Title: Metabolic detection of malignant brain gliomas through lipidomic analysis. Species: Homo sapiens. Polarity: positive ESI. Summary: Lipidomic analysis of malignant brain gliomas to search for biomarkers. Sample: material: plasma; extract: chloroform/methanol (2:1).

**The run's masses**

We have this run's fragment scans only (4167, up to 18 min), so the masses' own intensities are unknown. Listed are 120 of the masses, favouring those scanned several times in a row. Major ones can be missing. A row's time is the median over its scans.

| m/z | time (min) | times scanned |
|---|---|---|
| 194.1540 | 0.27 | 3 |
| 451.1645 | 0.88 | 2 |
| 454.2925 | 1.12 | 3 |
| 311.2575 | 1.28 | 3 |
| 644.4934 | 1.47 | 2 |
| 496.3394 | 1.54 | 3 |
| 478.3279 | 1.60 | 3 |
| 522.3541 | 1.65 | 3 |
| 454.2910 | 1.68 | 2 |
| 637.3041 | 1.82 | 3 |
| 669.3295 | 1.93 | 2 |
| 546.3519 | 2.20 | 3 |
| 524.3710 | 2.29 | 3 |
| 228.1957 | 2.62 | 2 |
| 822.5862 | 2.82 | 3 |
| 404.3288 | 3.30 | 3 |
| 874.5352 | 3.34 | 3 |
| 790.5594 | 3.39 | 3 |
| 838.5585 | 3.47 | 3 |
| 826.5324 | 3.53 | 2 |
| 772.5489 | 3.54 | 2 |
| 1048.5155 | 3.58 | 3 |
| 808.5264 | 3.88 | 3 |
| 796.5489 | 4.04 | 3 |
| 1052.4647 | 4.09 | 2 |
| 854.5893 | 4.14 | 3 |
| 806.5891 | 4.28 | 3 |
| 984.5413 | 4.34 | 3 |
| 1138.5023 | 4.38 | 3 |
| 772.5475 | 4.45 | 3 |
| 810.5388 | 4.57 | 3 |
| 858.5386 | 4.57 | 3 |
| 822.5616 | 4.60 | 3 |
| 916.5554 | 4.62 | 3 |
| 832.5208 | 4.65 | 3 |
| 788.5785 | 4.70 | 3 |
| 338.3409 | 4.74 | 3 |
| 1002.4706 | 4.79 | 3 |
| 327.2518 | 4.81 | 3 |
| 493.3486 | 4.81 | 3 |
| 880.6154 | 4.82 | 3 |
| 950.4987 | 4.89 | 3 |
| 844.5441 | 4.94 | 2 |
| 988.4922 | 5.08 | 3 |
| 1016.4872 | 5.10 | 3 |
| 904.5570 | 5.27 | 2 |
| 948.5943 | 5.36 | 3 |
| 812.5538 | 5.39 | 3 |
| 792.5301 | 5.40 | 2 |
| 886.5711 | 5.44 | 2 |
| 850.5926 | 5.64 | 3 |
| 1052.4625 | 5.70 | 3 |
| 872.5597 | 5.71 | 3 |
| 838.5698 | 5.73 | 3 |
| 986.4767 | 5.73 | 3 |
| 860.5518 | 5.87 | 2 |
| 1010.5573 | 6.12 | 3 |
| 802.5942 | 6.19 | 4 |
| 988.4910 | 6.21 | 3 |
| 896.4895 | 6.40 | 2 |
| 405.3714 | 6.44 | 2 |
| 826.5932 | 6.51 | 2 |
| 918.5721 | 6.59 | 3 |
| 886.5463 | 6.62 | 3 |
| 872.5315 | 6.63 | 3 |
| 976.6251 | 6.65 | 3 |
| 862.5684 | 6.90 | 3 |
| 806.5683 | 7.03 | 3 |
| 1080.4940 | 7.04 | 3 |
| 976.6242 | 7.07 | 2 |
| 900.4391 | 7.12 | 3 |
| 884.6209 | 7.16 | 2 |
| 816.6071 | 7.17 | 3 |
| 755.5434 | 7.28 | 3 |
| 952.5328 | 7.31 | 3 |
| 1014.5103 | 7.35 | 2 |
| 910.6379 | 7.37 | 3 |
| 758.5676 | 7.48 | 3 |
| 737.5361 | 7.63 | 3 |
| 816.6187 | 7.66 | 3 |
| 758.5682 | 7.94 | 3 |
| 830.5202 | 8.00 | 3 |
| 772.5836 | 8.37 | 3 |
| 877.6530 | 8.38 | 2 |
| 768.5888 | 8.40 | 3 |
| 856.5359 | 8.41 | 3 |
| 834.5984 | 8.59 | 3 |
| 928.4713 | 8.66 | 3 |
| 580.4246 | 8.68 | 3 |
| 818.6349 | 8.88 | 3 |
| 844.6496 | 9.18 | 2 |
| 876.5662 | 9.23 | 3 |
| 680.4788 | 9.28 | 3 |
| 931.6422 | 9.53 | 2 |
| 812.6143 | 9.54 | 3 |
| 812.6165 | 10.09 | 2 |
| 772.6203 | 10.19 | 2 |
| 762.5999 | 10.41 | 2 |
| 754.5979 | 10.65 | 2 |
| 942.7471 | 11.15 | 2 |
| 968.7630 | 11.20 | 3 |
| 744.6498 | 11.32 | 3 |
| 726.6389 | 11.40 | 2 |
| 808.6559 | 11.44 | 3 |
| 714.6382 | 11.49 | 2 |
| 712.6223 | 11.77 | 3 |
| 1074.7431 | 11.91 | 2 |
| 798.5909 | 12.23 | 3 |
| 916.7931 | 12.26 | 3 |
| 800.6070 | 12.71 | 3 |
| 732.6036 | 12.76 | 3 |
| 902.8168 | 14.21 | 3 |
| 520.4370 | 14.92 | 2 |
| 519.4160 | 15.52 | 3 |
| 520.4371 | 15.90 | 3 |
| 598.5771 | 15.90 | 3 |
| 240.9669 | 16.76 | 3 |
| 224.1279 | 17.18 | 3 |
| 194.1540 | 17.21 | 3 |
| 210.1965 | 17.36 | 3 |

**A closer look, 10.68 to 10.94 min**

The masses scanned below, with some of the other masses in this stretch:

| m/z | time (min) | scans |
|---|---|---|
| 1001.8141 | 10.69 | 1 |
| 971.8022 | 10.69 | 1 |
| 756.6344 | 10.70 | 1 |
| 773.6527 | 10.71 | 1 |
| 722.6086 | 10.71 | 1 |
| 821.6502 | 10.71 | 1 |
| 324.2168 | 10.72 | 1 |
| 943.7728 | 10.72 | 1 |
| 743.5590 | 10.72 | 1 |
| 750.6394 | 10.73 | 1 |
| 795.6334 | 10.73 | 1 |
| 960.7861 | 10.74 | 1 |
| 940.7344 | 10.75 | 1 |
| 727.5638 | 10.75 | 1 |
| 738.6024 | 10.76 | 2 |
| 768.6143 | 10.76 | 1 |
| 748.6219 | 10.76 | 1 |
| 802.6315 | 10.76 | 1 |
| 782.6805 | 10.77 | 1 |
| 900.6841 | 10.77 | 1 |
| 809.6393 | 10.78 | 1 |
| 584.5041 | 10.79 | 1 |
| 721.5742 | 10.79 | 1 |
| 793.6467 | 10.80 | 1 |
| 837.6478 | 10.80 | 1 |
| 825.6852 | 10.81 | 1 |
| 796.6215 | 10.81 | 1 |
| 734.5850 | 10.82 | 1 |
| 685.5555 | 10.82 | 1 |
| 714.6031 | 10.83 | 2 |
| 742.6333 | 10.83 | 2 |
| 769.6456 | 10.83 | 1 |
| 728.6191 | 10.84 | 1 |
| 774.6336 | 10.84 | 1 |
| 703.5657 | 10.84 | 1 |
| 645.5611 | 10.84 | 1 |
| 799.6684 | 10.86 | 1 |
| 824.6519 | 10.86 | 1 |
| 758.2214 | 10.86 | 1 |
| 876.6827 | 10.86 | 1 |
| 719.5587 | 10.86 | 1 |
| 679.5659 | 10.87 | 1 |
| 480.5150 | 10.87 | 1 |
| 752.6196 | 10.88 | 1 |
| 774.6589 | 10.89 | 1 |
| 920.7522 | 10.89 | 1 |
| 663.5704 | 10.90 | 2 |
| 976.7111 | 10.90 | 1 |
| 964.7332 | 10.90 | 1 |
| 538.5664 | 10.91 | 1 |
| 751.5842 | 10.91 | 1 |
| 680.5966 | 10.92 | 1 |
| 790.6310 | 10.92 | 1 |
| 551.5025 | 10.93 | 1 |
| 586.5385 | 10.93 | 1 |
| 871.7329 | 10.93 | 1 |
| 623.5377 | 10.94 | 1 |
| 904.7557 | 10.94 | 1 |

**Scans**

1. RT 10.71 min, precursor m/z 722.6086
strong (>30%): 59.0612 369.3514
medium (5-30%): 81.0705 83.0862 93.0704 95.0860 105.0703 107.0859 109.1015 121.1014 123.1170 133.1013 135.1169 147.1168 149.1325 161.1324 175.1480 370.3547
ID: Fragment formulas: 369.3514 C27H45+, 161.1324 C12H17+, 147.1168 C11H15+, 81.0705 C6H9+. Probably CE 20:4;O2, C47H76O4, as [M+NH4]+. Confidence 0.88.

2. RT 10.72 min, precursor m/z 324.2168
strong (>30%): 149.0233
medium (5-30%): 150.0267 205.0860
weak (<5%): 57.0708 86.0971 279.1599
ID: Tentatively 2-O-(3-methylbutyl) 1-O-pentyl benzene-1,2-dicarboxylate, CCCCCOC(=O)c1ccccc1C(=O)OCCC(C)C or a related isomer (C18H26O4, [M+NH4]+). Confidence 0.51. Likely class: Benzene and substituted derivatives.

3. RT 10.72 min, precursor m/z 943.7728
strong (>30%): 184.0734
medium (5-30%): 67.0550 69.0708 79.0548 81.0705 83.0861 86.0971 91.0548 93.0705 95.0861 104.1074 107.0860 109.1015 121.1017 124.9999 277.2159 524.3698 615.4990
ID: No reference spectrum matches. No formula scored well. Small ions: 104.1074 C5H14NO+, 95.0861 C7H11+, 86.0971 C5H12N+, 81.0705 C6H9+, 67.0550 C5H7+. Possible markers: 104.1074 (choline).

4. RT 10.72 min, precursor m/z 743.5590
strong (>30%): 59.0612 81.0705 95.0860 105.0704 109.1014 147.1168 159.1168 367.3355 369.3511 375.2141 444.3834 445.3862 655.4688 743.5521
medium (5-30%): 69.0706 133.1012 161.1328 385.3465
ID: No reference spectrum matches. No formula scored well. Small ions: 147.1168 C11H15+, 109.1014 C8H13+, 95.0860 C7H11+, 81.0705 C6H9+, 59.0612 C2H7N2+.

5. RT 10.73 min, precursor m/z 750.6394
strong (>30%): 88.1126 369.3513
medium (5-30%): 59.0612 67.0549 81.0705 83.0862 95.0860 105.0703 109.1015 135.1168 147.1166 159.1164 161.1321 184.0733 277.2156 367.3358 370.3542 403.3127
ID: Assigned product ions: 369.3513 C27H45+, 147.1166 C11H15+, 95.0860 C7H11+, 81.0705 C6H9+. Best ion formula, uncertain: C49H84NO4+. Confidence 0.50.

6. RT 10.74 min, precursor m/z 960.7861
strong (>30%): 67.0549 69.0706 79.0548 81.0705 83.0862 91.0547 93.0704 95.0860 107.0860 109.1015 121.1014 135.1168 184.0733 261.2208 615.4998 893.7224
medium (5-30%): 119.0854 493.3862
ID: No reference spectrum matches. No formula scored well. Small ions: 109.1015 C8H13+, 95.0860 C7H11+, 93.0704 C7H9+, 81.0705 C6H9+, 67.0549 C5H7+.

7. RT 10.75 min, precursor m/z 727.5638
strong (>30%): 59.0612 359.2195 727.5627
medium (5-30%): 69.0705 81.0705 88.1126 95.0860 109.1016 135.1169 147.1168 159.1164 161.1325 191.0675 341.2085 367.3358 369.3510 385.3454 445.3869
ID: Elutes with scan 1, and the two masses fit one molecule, C47H76O4, as [M+NH4]+ there and [M+Na]+ here. So this ion is probably C47H76NaO4+.

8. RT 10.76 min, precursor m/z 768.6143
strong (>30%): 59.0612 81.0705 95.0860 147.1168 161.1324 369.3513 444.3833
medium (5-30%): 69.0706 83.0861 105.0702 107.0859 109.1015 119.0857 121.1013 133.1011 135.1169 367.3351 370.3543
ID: Peaks explained: 444.3833 C29H50NO2+, 369.3513 C27H45+, 147.1168 C11H15+, 95.0860 C7H11+. Best ion formula, uncertain: C48H82NO6+. Confidence 0.54.

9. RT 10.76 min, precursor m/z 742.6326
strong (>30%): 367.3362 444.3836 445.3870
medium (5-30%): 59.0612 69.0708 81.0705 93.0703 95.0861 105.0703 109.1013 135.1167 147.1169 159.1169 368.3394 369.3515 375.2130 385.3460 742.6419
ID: Best ion formula, uncertain: C47H84NO5+. A better scan would help confirm this. Confidence 0.54.

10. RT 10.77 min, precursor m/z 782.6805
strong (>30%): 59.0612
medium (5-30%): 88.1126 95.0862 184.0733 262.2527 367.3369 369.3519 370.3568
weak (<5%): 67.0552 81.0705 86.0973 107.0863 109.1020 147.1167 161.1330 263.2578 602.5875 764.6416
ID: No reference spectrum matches. No formula scored well. Small ions: 95.0862 C7H11+, 88.1126 C5H14N+, 59.0612 C2H7N2+.

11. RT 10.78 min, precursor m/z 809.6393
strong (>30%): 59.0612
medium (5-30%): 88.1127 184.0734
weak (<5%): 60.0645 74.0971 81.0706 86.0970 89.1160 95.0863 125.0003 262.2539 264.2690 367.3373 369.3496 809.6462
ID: Tentatively the lipid SM 40:2;O2 (C45H89N2O6P, [M+Na]+). The selected precursor is its M+2 isotope peak. Confidence 0.58.

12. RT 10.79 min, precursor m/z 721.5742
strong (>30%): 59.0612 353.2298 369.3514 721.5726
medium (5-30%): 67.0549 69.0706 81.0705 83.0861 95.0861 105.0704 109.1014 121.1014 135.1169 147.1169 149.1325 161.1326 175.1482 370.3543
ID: Best ion formula, uncertain: C47H77O5+. This ion alone may not settle the call. Confidence 0.86.

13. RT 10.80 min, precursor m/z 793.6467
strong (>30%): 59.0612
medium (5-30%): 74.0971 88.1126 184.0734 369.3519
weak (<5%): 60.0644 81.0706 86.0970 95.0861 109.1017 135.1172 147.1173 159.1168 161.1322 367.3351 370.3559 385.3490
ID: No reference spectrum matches. No formula scored well. Small ions: 88.1126 C5H14N+, 74.0971 C4H12N+, 59.0612 C2H7N2+.

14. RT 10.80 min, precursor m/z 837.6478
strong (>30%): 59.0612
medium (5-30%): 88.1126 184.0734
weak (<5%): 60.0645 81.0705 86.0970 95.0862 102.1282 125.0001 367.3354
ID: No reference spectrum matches. No formula scored well. Small ions: 88.1126 C5H14N+, 59.0612 C2H7N2+.

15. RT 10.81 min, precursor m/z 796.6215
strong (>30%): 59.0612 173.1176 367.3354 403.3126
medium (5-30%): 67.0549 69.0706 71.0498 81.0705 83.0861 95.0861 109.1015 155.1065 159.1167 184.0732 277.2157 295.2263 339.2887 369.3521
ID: Best ion formula, uncertain: C44H88NNaO7P+. Confidence 0.72. Likely class: Glycerophospholipids. A better scan would help confirm this.

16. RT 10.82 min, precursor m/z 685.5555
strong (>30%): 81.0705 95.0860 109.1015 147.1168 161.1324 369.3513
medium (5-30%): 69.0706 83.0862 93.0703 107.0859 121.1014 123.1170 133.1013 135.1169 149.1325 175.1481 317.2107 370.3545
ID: Tentatively the lipid CE 18:3;O (C45H74O3, [M+Na]+). This ion alone may not settle the call. Confidence 0.51.

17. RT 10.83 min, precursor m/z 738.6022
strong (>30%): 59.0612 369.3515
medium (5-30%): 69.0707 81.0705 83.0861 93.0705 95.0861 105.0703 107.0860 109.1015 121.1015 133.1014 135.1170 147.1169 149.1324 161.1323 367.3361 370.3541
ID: Ion formula C47H80NO5+; adduct and structure open. Some main peaks are unassigned, so the spectrum may be mixed.

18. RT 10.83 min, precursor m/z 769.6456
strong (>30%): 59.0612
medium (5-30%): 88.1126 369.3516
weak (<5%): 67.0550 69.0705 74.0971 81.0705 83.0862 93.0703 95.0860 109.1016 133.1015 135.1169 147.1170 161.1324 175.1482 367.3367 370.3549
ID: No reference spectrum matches. No formula scored well. Small ions: 88.1126 C5H14N+, 59.0612 C2H7N2+.

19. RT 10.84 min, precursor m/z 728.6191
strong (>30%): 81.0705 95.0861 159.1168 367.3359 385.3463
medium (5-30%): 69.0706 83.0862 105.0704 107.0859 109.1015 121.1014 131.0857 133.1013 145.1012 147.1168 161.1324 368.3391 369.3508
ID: Ion C46H82NO5+, likely [M+NH4]+ of C46H78O5; structure open. A better scan would help confirm this. Confidence 0.72.

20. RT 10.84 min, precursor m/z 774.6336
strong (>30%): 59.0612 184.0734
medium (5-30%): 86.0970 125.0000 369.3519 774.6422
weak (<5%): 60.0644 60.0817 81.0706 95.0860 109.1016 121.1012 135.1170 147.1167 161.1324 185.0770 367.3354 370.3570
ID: Peaks explained: 369.3519 C27H45+, 125.0000 C2H6O4P+, 86.0970 C5H12N+. Lipid: PC O-36:1 (C44H88NO7P, [M+H]+).

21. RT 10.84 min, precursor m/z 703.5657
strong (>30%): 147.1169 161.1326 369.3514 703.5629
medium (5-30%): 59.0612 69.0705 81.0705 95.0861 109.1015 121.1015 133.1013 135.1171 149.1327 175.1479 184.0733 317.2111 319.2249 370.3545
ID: Best ion formula, uncertain: C45H76NaO4+. A better scan would help confirm this. Confidence 0.61.

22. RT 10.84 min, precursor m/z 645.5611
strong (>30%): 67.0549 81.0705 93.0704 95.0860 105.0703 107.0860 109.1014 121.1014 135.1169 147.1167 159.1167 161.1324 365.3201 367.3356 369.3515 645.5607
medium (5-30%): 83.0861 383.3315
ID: Appears at about the same time as scan 16, and together they fit one molecule, C45H74O3, as [M+Na]+ there and [M+H-H2O]+ here. That would make the ion C45H73O2+.

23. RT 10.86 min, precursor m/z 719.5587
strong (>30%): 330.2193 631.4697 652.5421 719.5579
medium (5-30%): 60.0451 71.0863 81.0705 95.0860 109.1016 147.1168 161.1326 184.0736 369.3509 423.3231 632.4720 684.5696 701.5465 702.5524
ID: Best ion formula, uncertain: C47H75O5+. A better scan would help confirm this.

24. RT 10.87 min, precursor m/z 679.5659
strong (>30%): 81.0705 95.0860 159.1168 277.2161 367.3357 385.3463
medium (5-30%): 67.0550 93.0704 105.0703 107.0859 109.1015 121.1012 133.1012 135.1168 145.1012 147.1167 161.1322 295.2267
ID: Peaks explained: 385.3463 C27H45O+, 367.3357 C27H43+. Best ion formula, uncertain: C45H75O4+. Confidence 0.74. Likely class: Steroids and steroid derivatives.

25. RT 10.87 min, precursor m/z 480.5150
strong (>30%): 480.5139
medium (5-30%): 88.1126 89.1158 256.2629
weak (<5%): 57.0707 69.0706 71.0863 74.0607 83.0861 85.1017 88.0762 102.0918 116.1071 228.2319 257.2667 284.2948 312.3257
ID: Best ion formula, uncertain: C32H66NO+. A better scan would help confirm this. Confidence 0.50.
Possible structures for C32H65NO [M+H]+ (probability): 0.05 CCCCCCCCCCCCCCCCCCCCCCCCCCC(=O)NCCCCC (in silico) | 0.04 N-hexadecylhexadecanamide, CCCCCCCCCCCCCCCCNC(=O)CCCCCCCCCCCCCCC | 0.03 N-tetradecyloctadecanamide, CCCCCCCCCCCCCCCCCC(=O)NCCCCCCCCCCCCCC | 0.88 something else

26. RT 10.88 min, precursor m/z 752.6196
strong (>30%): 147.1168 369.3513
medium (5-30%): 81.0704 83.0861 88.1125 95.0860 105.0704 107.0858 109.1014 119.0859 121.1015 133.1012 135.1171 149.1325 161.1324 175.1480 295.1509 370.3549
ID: Best ion formula, uncertain: C46H83NNaO5+. This ion alone may not settle the call. Confidence 0.61.

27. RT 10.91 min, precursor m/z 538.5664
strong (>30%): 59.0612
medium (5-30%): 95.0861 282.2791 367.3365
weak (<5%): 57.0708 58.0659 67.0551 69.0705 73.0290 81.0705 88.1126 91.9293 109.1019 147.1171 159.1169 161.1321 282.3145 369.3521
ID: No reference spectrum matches. No formula scored well. Small ions: 95.0861 C7H11+, 59.0612 C2H7N2+.

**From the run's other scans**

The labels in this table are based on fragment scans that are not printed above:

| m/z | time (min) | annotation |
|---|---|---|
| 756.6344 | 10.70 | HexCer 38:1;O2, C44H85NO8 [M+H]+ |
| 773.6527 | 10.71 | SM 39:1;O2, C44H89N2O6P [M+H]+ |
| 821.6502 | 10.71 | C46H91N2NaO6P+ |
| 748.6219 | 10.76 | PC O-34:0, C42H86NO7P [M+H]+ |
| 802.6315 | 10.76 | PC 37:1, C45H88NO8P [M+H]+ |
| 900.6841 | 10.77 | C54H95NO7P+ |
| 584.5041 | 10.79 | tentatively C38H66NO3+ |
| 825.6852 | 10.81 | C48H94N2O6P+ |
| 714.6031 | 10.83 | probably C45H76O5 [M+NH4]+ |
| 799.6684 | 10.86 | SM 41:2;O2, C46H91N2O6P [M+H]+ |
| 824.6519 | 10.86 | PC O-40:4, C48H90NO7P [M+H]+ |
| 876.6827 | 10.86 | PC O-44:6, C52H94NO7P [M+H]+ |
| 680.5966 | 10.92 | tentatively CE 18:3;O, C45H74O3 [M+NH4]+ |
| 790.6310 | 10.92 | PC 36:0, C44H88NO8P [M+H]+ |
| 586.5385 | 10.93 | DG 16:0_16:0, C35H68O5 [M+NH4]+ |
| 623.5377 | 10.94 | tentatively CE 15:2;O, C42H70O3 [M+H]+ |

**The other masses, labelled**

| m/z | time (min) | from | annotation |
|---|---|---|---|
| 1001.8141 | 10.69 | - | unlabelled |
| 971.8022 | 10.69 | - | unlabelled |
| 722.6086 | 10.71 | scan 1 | likely CE 20:4;O2, C47H76O4 [M+NH4]+ |
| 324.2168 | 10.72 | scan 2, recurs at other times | tentatively 2-O-(3-methylbutyl) 1-O-pentyl benzene-1,2-dicarboxylate or an isomer, C18H26O4 [M+NH4]+, usually a lab contaminant (perhaps background, or a peak's tail) |
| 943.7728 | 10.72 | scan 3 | unlabelled |
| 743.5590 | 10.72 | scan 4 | unlabelled |
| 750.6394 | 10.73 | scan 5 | tentatively C49H84NO4+ |
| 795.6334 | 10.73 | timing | probably [M+Na]+ of the molecule that gives 773.6527 (SM 39:1;O2) |
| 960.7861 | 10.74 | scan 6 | unlabelled |
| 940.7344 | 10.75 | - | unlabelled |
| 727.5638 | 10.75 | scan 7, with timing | probably [M+Na]+ of the molecule that gives 722.6086 (likely CE 20:4;O2) |
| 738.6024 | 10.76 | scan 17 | probably C47H80NO5+ (the spectrum may be mixed) |
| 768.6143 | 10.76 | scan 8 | tentatively C48H82NO6+ |
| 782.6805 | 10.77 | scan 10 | unlabelled |
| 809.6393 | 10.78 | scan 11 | perhaps an isotope peak of C45H89N2NaO6P+ |
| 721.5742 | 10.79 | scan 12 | tentatively C47H77O5+ |
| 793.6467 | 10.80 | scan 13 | unlabelled |
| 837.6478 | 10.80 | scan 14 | unlabelled |
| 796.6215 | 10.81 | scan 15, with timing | probably [M+Na]+ of the molecule that gives 774.6336 (PC O-36:1) |
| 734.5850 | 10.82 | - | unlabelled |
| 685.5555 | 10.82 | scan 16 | tentatively CE 18:3;O, C45H74O3 [M+Na]+ |
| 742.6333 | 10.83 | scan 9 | tentatively C47H84NO5+ |
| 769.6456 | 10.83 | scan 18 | unlabelled |
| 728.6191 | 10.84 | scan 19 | probably C46H78O5 [M+NH4]+ |
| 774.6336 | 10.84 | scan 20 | PC O-36:1, C44H88NO7P [M+H]+ |
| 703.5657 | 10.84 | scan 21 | tentatively C45H76NaO4+ |
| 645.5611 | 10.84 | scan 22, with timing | probably [M+H-H2O]+ of the molecule that gives 685.5555 (tentatively CE 18:3;O) |
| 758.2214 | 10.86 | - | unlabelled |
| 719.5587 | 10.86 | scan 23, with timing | tentatively C47H75O5+, though it may just be [M+Na]+ of the molecule that gives 714.6031 (C45H76O5) |
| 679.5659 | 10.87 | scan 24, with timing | probably [M+H-H2O]+ of the molecule that gives 714.6031 (C45H76O5) |
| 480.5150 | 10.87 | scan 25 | tentatively C32H66NO+ |
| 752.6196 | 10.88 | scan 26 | tentatively C46H83NNaO5+ |
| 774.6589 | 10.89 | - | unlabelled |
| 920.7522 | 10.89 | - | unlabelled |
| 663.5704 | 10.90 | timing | probably [M+H]+ of the molecule that gives 685.5555 (tentatively CE 18:3;O) |
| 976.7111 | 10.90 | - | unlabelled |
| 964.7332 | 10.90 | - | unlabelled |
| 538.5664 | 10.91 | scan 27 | unlabelled |
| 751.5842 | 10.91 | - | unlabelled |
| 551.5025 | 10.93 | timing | probably [M+H-H2O]+ of the molecule that gives 586.5385 (DG 16:0_16:0) |
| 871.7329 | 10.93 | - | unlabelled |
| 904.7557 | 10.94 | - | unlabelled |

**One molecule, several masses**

- At 10.71 min, 2 masses probably come from one molecule, SM 39:1;O2 (C44H89N2O6P): 773.6527 [M+H]+ and 795.6334 [M+Na]+.
- At 10.71 min, 2 masses probably come from one molecule, likely CE 20:4;O2 (C47H76O4): 722.6086 [M+NH4]+ and 727.5638 [M+Na]+.
- At 10.82 min, 3 masses probably come from one molecule, tentatively CE 18:3;O (C45H74O3): 685.5555 [M+Na]+, 663.5704 [M+H]+ and 645.5611 [M+H-H2O]+.
- At 10.83 min, 2 masses probably come from one molecule, C45H76O5: 714.6031 [M+NH4]+ and 679.5659 [M+H-H2O]+.
- At 10.84 min, 2 masses probably come from one molecule, PC O-36:1 (C44H88NO7P): 774.6336 [M+H]+ and 796.6215 [M+Na]+.
- At 10.93 min, 2 masses probably come from one molecule, DG 16:0_16:0 (C35H68O5): 586.5385 [M+NH4]+ and 551.5025 [M+H-H2O]+.